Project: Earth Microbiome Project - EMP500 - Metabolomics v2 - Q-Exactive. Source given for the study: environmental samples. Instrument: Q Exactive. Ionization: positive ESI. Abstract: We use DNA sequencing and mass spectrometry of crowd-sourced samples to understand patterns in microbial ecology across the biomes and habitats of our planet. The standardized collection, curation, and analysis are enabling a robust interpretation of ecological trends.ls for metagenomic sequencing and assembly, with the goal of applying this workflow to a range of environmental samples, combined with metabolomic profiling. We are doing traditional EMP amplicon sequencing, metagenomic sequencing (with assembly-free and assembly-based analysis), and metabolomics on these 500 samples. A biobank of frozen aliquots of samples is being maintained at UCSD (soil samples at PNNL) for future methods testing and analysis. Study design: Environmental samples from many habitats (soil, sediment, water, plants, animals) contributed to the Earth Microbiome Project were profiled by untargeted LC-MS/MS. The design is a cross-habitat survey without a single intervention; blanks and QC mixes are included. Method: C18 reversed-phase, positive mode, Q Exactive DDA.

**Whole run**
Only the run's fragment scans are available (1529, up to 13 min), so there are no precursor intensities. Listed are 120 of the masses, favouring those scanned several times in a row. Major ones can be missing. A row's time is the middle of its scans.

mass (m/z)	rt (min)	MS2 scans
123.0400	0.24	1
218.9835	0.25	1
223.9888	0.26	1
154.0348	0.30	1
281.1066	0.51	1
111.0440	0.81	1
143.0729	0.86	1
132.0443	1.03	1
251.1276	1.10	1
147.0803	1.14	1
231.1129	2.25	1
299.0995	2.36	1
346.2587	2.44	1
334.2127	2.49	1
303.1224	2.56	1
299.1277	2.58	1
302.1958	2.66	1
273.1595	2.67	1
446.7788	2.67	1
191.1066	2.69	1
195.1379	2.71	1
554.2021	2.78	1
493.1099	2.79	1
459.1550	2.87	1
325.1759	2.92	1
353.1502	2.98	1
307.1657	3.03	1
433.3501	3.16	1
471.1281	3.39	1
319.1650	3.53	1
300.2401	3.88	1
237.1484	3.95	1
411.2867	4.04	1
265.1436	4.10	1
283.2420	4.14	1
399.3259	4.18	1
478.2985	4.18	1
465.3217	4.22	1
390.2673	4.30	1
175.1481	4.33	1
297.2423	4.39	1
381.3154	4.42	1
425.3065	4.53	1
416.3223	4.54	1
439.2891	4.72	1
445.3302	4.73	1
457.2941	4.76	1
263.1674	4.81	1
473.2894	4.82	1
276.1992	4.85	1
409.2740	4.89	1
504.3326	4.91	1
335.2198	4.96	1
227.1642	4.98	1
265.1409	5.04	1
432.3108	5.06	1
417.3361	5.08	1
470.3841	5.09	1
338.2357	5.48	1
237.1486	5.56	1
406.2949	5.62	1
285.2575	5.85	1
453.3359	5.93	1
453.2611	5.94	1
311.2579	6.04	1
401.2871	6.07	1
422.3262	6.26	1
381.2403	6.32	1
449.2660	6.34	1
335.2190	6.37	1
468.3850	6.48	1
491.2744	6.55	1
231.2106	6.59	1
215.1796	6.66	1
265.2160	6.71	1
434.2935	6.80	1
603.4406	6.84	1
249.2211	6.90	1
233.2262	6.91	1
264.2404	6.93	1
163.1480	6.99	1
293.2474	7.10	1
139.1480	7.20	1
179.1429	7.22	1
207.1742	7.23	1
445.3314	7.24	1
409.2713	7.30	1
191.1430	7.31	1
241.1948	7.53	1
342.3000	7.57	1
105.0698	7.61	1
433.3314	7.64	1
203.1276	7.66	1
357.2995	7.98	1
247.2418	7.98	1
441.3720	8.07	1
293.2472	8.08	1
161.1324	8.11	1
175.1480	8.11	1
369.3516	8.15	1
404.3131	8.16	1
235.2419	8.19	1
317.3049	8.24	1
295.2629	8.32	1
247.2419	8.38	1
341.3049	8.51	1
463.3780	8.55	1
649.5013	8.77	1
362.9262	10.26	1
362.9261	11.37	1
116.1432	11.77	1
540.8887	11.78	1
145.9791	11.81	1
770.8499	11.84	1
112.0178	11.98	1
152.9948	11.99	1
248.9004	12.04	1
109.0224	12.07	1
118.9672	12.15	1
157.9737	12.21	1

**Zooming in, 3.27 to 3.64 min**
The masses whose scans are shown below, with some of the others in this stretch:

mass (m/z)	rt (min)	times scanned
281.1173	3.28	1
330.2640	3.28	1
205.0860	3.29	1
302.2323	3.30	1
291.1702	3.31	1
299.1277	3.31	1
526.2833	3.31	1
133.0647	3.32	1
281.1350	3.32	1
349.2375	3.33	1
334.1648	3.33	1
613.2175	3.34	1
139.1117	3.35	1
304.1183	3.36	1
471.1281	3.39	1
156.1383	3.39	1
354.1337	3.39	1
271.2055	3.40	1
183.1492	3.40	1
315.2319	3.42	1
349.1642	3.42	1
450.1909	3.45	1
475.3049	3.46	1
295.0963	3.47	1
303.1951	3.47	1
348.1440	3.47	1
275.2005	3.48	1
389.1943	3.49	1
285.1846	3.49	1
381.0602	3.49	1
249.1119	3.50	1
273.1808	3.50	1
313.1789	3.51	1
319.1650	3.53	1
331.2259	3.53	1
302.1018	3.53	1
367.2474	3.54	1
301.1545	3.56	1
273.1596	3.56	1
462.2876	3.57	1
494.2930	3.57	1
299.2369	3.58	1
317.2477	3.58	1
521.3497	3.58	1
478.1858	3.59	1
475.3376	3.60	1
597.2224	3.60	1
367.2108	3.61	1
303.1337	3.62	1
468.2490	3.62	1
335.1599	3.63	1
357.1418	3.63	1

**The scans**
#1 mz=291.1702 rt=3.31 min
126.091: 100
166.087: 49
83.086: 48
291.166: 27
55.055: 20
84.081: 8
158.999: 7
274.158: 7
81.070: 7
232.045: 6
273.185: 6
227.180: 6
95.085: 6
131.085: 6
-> Tentative composition C16H23N2O3+. Confidence 0.68.
Peak assignments: 166.087: C9H12NO2+ | 131.085: C10H11+ | 126.091: C7H12NO+ | 95.085: C7H11+ | 84.081: C5H10N+ | 83.086: C6H11+ | 81.070: C6H9+ | 55.055: C4H7+

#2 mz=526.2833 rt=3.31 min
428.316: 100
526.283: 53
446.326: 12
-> Tentative composition C27H44NO7S+. Confidence 0.69.
Peak assignments: 526.283: precursor | 446.326: C27H44NO4+ (loss of SO3) | 428.316: C27H42NO3+ (loss of H2O4S)

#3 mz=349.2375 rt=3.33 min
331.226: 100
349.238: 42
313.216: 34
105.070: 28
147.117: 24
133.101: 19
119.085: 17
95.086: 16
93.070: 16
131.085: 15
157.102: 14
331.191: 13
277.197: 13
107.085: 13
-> [M+H]+ of C21H32O4; a weak lead is Alfadolone, CC12CC(=O)C3C(CCC4CC(O)CCC43C)C1CCC2C(=O)CO or something close to it. Confidence 0.64.
Chance of each structure for C21H32O4 [M+H]+: Alfadolone, CC12CC(=O)C3C(CCC4CC(O)CCC43C)C1CCC2C(=O)CO, p=44% | CC(=O)C1(O)CCC2C3CCC4CC(O)CCC4(C)C3C(=O)CC21C, p=20% | CC(=O)C1CCC2C3CCC4CC(O)C(O)CC4(C)C3C(=O)CC12C, p=7% | something else, p=29%
Peak assignments: 349.238: precursor | 331.226: C21H31O3+ (loss of H2O) | 313.216: C21H29O2+ (loss of 2 H2O) | 157.102: C12H13+ | 147.117: C11H15+ | 133.101: C10H13+ | 131.085: C10H11+ | 119.085: C9H11+ | 107.085: C8H11+ | 105.070: C8H9+ | 95.086: C7H11+ | 93.070: C7H9+

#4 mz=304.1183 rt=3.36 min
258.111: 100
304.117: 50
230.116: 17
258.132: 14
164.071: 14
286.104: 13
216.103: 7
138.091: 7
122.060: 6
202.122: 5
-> Ion C16H18NO5+, likely [M+H]+ of C16H17NO5; structure open.

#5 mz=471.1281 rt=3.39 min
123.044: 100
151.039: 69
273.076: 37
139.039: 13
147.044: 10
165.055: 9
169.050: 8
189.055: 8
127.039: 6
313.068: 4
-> Tentative composition C24H23O10+. Confidence 0.82.
Peak assignments: 273.076: C15H13O5+ | 189.055: C11H9O3+ | 169.050: C8H9O4+ | 165.055: C9H9O3+ | 151.039: C8H7O3+ | 147.044: C9H7O2+ | 139.039: C7H7O3+ | 127.039: C6H7O3+ | 123.044: C7H7O2+

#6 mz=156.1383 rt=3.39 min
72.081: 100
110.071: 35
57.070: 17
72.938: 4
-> Ion C9H18NO+, likely [M+H]+ of C9H17NO; structure open. Confidence 0.84.
Chance of each structure: Imagabalin, CCCC(C)CC(N)CC(=O)O as [M+H-H2O]+, p=5% | 3-methyl-N-(2-methylprop-2-enyl)butanamide, C=C(C)CNC(=O)CC(C)C as [M+H]+, p=3% | 1-pyrrolidin-1-ylpentan-1-one, CCCCC(=O)N1CCCC1 as [M+H]+, p=3% | something else, p=89%
Peak assignments: 72.081: C4H10N+ (loss of C5H8O) | 57.070: C4H9+ (loss of C5H9NO)

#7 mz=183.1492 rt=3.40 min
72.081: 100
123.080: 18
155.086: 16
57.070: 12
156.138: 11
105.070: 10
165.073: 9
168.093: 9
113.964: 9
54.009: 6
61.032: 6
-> Ion formula C10H19N2O+; adduct and structure open. Confidence 1.00.
Chance of each structure: Valrocemide, CCCC(CCC)C(=O)NCC(N)=O as [M+H-H2O]+, p=23% | N-(1-cyanobutyl)pentanamide, CCCCC(=O)NC(C#N)CCC as [M+H]+, p=6% | something else, p=71%
Peak assignments: 156.138: C9H18NO+ (loss of HCN) | 123.080: C8H11O+ (loss of C2H8N2) | 105.070: C8H9+ | 72.081: C4H10N+ | 57.070: C4H9+

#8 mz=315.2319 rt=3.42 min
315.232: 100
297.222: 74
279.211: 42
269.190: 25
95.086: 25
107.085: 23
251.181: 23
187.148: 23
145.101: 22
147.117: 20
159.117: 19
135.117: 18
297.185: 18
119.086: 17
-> Ion formula C21H31O2+; adduct and structure open. Confidence 1.00. Likely class: Steroids and steroid derivatives.
Chance of each structure: 5beta-dihydrodeoxycorticosterone, CC12CCC(=O)CC1CCC1C2CCC2(C)C(C(=O)CO)CCC12 as [M+H-H2O]+, p=38% | 16-Dehydropregnenolone, CC(=O)C1=CCC2C3CC=C4CC(O)CCC4(C)C3CCC12C as [M+H]+, p=21% | CC(O)C1CCC2C3=CC=C4CC(O)CC(O)C4(C)C3CCC21C as [M+H-H2O]+, p=15% | something else, p=26%
Peak assignments: 315.232: precursor | 297.222: C21H29O+ (loss of H2O) | 279.211: C21H27+ (loss of 2 H2O) | 269.190: C19H25O+ (loss of C2H6O) | 187.148: C14H19+ | 159.117: C12H15+ | 147.117: C11H15+ | 145.101: C11H13+ | 119.086: C9H11+ | 107.085: C8H11+ | 95.086: C7H11+

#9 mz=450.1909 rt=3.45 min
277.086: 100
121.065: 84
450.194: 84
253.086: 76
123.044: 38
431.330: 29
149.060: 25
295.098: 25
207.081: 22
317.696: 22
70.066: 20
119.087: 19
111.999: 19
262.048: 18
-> Tentative composition C26H28NO6+. Confidence 0.74.
Peak assignments: 450.194: precursor | 277.086: C18H13O3+ | 253.086: C16H13O3+ | 207.081: C15H11O+ | 149.060: C9H9O2+ | 123.044: C7H7O2+ | 121.065: C8H9O+ | 70.066: C4H8N+

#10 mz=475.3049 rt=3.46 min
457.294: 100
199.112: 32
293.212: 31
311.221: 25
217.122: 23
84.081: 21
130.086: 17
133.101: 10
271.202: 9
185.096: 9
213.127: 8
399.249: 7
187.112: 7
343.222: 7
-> Losses from the precursor: H2O to 457.294. Fragments with one fitting formula: 133.101 C10H13+, 130.086 C6H12NO2+, 84.081 C5H10N+. No confident formula. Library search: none.

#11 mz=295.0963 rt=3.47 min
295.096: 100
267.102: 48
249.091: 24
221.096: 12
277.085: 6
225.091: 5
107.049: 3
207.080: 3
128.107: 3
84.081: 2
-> Ion formula C18H15O4+; adduct and structure open. Confidence 1.00.
Peak assignments: 295.096: precursor | 277.085: C18H13O3+ (loss of H2O) | 267.102: C17H15O3+ (loss of CO) | 249.091: C17H13O2+ (loss of CH2O2) | 225.091: C15H13O2+ (loss of C3H2O2) | 221.096: C16H13O+ (loss of C2H2O3) | 207.080: C15H11O+ (loss of C3H4O3) | 107.049: C7H7O+

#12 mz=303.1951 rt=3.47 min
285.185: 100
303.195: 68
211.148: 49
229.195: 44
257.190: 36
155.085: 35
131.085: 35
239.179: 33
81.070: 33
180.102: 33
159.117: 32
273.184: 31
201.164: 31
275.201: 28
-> Ion formula C19H27O3+; adduct and structure open. Confidence 1.00.
Peak assignments: 303.195: precursor | 285.185: C19H25O2+ (loss of H2O) | 275.201: C18H27O2+ (loss of CO) | 273.184: C18H25O2+ (loss of CH2O) | 257.190: C18H25O+ (loss of CH2O2) | 239.179: C18H23+ (loss of CH2O2 + H2O) | 229.195: C17H25+ (loss of C2H2O3) | 211.148: C16H19+ (loss of C3H8O3) | 201.164: C15H21+ | 159.117: C12H15+ | 155.085: C12H11+ | 131.085: C10H11+ | 81.070: C6H9+

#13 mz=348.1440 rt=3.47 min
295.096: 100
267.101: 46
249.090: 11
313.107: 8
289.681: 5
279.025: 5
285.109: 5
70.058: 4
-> Ion C18H22NO6+, likely [M+NH4]+ of C18H18O6; structure open. Confidence 0.96.
Peak assignments: 313.107: C18H17O5+ (loss of H2O + NH3) | 295.096: C18H15O4+ (loss of 2 H2O + NH3) | 267.101: C17H15O3+

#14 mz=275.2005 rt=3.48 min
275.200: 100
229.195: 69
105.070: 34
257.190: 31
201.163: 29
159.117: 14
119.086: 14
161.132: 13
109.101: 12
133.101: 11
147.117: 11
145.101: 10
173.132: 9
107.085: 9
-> Ion formula C18H27O2+; adduct and structure open. Confidence 1.00.
Peak assignments: 275.200: precursor | 257.190: C18H25O+ (loss of H2O) | 229.195: C17H25+ (loss of CH2O2) | 201.163: C15H21+ (loss of C3H6O2) | 173.132: C13H17+ | 161.132: C12H17+ | 159.117: C12H15+ | 147.117: C11H15+ | 145.101: C11H13+ | 133.101: C10H13+ | 119.086: C9H11+ | 109.101: C8H13+ | 107.085: C8H11+ | 105.070: C8H9+

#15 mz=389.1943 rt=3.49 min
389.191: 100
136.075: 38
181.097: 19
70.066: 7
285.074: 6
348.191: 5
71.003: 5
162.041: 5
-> Fragments with one fitting formula: 162.041 C6H4N5O+, 136.075 C8H10NO+, 70.066 C4H8N+. No confident formula. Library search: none.

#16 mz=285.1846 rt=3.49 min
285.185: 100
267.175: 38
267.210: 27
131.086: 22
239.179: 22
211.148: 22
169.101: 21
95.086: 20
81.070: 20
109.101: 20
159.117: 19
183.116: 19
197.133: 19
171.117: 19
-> Ion formula C19H25O2+; adduct and structure open. Confidence 1.00.
Peak assignments: 285.185: precursor | 239.179: C18H23+ (loss of CH2O2) | 211.148: C16H19+ (loss of C3H6O2) | 197.133: C15H17+ (loss of C4H8O2) | 183.116: C14H15+ | 171.117: C13H15+ | 169.101: C13H13+ | 159.117: C12H15+ | 131.086: C10H11+ | 109.101: C8H13+ | 95.086: C7H11+ | 81.070: C6H9+

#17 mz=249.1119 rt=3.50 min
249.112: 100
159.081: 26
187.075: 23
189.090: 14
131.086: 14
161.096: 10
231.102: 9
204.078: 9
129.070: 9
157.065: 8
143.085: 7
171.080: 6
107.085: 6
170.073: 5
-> Ion formula C14H17O4+; adduct and structure open. Confidence 1.00.
Peak assignments: 249.112: precursor | 231.102: C14H15O3+ (loss of H2O) | 204.078: C12H12O3+• | 189.090: C12H13O2+ (loss of C2H4O2) | 187.075: C12H11O2+ (loss of C2H6O2) | 171.080: C12H11O+ (loss of C2H6O3) | 170.073: C12H10O+• | 161.096: C11H13O+ (loss of C3H4O3) | 159.081: C11H11O+ (loss of C3H6O3) | 157.065: C11H9O+ (loss of C3H8O3) | 143.085: C11H11+ | 131.086: C10H11+ | 129.070: C10H9+ | 107.085: C8H11+

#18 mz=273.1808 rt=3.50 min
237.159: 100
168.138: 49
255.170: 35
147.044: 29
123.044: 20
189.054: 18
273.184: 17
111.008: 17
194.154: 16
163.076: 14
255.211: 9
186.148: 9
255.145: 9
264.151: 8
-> Ion formula C13H25N2O4+; adduct and structure open. Confidence 0.95. Likely class: Fatty Acyls. This scan alone may not settle the call.
Peak assignments: 273.184: precursor | 255.170: C13H23N2O3+ (loss of H2O) | 237.159: C13H21N2O2+ (loss of 2 H2O) | 194.154: C12H20NO+ (loss of CH5NO3) | 186.148: C10H20NO2+ (loss of C3H5NO2) | 168.138: C10H18NO+ | 163.076: C10H11O2+ | 147.044: C9H7O2+ | 123.044: C7H7O2+ | 111.008: C5H3O3+

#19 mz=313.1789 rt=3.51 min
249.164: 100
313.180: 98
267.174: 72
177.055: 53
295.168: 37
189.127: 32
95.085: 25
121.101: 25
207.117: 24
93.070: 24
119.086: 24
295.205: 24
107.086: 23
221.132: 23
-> Ion formula C20H25O3+; adduct and structure open. Confidence 1.00.
Peak assignments: 313.180: precursor | 295.168: C20H23O2+ (loss of H2O) | 267.174: C19H23O+ (loss of CH2O2) | 249.164: C19H21+ (loss of CH2O2 + H2O) | 221.132: C17H17+ (loss of C3H8O3) | 207.117: C16H15+ | 189.127: C13H17O+ | 177.055: C10H9O3+ | 119.086: C9H11+ | 107.086: C8H11+ | 95.085: C7H11+ | 93.070: C7H9+

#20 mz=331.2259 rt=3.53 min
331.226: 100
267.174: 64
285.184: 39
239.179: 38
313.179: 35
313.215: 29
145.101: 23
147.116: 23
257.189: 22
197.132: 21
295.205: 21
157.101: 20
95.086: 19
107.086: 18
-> Tentative composition C21H31O3+. This scan alone may not settle the call. Confidence 0.81.
Chance of each structure: CC(=O)C12OC1CC1C3CCC4=CC(O)CCC4(C)C3CCC12C as [M+H]+, p=6% | CC12CCC(O)CC1=CCC1C2CCC2(C)C1CCC21OCC1=O as [M+H]+, p=3% | CC12CCC(O)CC1CCC1C2C(O)CC2(C)C1CCC2(O)C(=O)CO as [M+H-2H2O]+, p=3% | something else, p=88%
Peak assignments: 331.226: precursor | 313.215: C21H29O2+ (loss of H2O) | 295.205: C21H27O+ (loss of 2 H2O) | 285.184: C19H25O2+ (loss of C2H6O) | 267.174: C19H23O+ | 257.189: C18H25O+ (loss of C3H6O2) | 239.179: C18H23+ (loss of C3H8O3) | 197.132: C15H17+ | 157.101: C12H13+ | 147.116: C11H15+ | 145.101: C11H13+ | 107.086: C8H11+ | 95.086: C7H11+

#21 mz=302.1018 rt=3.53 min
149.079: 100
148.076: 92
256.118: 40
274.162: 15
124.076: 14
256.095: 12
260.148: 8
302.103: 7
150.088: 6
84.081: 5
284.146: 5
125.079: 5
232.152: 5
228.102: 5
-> Tentative composition C16H16NO5+. This scan alone may not settle the call. Some main peaks are unassigned, so the spectrum may be mixed.

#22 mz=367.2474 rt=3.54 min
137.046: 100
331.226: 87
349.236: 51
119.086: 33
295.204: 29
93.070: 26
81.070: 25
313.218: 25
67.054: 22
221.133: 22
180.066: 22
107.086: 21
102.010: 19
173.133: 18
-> Tentative composition C21H35O5+. Confidence 0.81.
Peak assignments: 331.226: C21H31O3+ (loss of 2 H2O) | 173.133: C13H17+ | 119.086: C9H11+ | 107.086: C8H11+ | 93.070: C7H9+ | 81.070: C6H9+ | 67.054: C5H7+

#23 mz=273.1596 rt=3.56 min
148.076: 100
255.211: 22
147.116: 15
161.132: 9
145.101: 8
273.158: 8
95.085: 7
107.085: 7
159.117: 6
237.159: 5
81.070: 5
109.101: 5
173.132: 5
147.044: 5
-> Tentative composition C16H21N2O2+. This scan alone may not settle the call. Confidence 0.69.
Peak assignments: 273.158: precursor | 173.132: C13H17+ | 161.132: C12H17+ | 159.117: C12H15+ | 148.076: C9H10NO+ | 147.116: C11H15+ | 147.044: C9H7O2+ | 145.101: C11H13+ | 109.101: C8H13+ | 107.085: C8H11+ | 95.085: C7H11+ | 81.070: C6H9+

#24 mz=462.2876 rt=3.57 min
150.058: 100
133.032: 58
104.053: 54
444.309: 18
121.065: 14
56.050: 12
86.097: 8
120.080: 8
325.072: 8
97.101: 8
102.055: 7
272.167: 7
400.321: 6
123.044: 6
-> Tentative composition C23H44NO6S+. Confidence 0.72.
Peak assignments: 272.167: C14H26NO2S+ | 150.058: C5H12NO2S+ | 133.032: C5H9O2S+ | 123.044: C7H7O2+ | 121.065: C8H9O+ | 120.080: C8H10N+ | 104.053: C4H10NS+ | 102.055: C4H8NO2+ | 97.101: C7H13+ | 86.097: C5H12N+ | 56.050: C3H6N+

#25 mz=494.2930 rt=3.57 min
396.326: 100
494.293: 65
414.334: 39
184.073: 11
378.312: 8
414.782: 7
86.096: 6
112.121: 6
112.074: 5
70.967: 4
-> Ion C27H44NO5S+, likely [M+H]+ of C27H43NO5S; structure open. Confidence 0.84. Likely class: Steroids and steroid derivatives.
Chance of each structure for C27H43NO5S [M+H]+: CC1CCC2(NC1)OC1CC3C4CC=C5CC(OS(=O)(=O)O)CCC5(C)C4CCC3(C)C1C2C (in silico), p=14% | something else, p=86%
Peak assignments: 494.293: precursor | 396.326: C27H42NO+ (loss of H2O4S) | 86.096: C5H12N+

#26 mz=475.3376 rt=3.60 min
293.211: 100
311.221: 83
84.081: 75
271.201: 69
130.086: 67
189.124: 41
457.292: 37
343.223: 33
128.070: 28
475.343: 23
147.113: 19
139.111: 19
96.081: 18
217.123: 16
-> Tentative composition C24H47N2O7+. Confidence 0.59.
Peak assignments: 475.343: precursor | 343.223: C17H31N2O5+ | 311.221: C18H31O4+ | 271.201: C14H27N2O3+ | 217.123: C14H17O2+ | 189.124: C8H17N2O3+ | 147.113: C6H15N2O2+ | 139.111: C9H15O+ | 130.086: C6H12NO2+ | 128.070: C6H10NO2+ | 96.081: C6H10N+ | 84.081: C5H10N+

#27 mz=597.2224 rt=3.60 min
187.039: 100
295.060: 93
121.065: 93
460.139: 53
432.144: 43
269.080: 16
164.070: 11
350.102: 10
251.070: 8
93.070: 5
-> Tentatively Cannabisin B, O=C(NCCc1ccc(O)cc1)C1=Cc2cc(O)c(O)cc2C(c2ccc(O)c(O)c2)C1C(=O)NCCc1ccc(O)cc1 (C34H32N2O8, [M+H]+). Confidence 0.53.
Chance of each structure for C34H32N2O8 [M+H]+: Cannabisin B, O=C(NCCc1ccc(O)cc1)C1=Cc2cc(O)c(O)cc2C(c2ccc(O)c(O)c2)C1C(=O)NCCc1ccc(O)cc1, p=53% | O=C(C=C1c2ccc(O)c(O)c2C(c2ccc(O)c(O)c2)C1C(=O)NCCc1ccc(O)cc1)NCCc1ccc(O)cc1, p=5% | O=C(C=C1c2cc(O)c(O)cc2C(c2ccc(O)c(O)c2)C1C(=O)NCCc1ccc(O)cc1)NCCc1ccc(O)cc1, p=4% | O=C(NCCc1ccc(O)cc1)C1C(=Cc2ccc(O)c(O)c2)C(=O)N(CCc2ccc(O)cc2)C1c1ccc(O)c(O)c1, p=3% | something else, p=35%
Peak assignments: 460.139: C26H22NO7+ | 432.144: C25H22NO6+ | 350.102: C20H16NO5+ | 295.060: C17H11O5+ | 269.080: C16H13O4+ | 251.070: C16H11O3+ | 187.039: C11H7O3+ | 164.070: C9H10NO2+ | 121.065: C8H9O+ | 93.070: C7H9+

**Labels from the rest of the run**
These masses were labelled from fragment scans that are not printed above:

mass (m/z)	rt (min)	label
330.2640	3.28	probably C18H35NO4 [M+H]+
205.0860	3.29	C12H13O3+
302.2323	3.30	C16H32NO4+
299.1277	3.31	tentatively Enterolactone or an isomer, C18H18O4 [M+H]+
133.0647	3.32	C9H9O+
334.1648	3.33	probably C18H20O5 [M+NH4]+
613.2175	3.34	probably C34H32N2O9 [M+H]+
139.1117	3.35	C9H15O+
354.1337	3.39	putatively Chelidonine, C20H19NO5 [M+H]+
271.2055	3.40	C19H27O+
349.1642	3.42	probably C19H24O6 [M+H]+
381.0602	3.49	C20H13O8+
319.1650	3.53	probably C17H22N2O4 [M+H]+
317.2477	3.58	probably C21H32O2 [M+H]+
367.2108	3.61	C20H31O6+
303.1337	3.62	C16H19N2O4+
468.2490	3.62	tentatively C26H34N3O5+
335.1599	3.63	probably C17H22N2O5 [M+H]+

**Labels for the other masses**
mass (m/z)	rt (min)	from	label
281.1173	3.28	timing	probably [M+H-H2O]+ of the molecule that gives 299.1277 (tentatively Enterolactone or an isomer)
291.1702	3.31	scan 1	tentatively C16H23N2O3+
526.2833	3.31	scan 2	tentatively C27H44NO7S+
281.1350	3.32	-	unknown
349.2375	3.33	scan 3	tentatively Alfadolone or an isomer, C21H32O4 [M+H]+
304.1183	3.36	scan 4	probably C16H17NO5 [M+H]+
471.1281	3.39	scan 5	tentatively C24H23O10+
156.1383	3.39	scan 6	probably C9H17NO [M+H]+
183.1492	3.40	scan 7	C10H19N2O+
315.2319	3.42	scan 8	C21H31O2+
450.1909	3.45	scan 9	tentatively C26H28NO6+
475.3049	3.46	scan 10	unknown
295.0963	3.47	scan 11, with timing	probably [M+H-2H2O]+ of the molecule that gives 348.1440 (C18H18O6)
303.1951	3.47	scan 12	C19H27O3+
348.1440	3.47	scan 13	probably C18H18O6 [M+NH4]+
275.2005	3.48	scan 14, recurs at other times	C18H27O2+ (perhaps background, or a peak's tail)
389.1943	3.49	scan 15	unknown
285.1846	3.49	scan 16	C19H25O2+
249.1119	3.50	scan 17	C14H17O4+
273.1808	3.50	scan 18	probably C13H25N2O4+
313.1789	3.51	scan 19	C20H25O3+
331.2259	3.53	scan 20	tentatively C21H31O3+
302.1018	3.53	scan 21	tentatively C16H16NO5+ (the spectrum may be mixed)
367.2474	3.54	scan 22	tentatively C21H35O5+
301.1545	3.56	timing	probably [M+H-H2O]+ of the molecule that gives 319.1650 (C17H22N2O4)
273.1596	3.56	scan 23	tentatively C16H21N2O2+
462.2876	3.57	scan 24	tentatively C23H44NO6S+
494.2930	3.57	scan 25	probably C27H43NO5S [M+H]+
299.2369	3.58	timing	probably [M+H-H2O]+ of the molecule that gives 317.2477 (C21H32O2)
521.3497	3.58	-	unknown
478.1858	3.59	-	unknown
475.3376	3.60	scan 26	tentatively C24H47N2O7+
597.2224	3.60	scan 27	tentatively Cannabisin B, C34H32N2O8 [M+H]+
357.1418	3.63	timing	probably [M+Na]+ of the molecule that gives 335.1599 (C17H22N2O5)

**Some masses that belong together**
- At 3.31 min, 2 masses probably come from one molecule, tentatively Enterolactone or an isomer (C18H18O4): 299.1277 [M+H]+ and 281.1173 [M+H-H2O]+.
- At 3.47 min, 2 masses probably come from one molecule, C18H18O6: 348.1440 [M+NH4]+ and 295.0963 [M+H-2H2O]+.
- At 3.53 min, 2 masses probably come from one molecule, C17H22N2O4: 319.1650 [M+H]+ and 301.1545 [M+H-H2O]+.
- At 3.58 min, 2 masses probably come from one molecule, C21H32O2: 317.2477 [M+H]+ and 299.2369 [M+H-H2O]+.
- At 3.63 min, 2 masses probably come from one molecule, C17H22N2O5: 335.1599 [M+H]+ and 357.1418 [M+Na]+.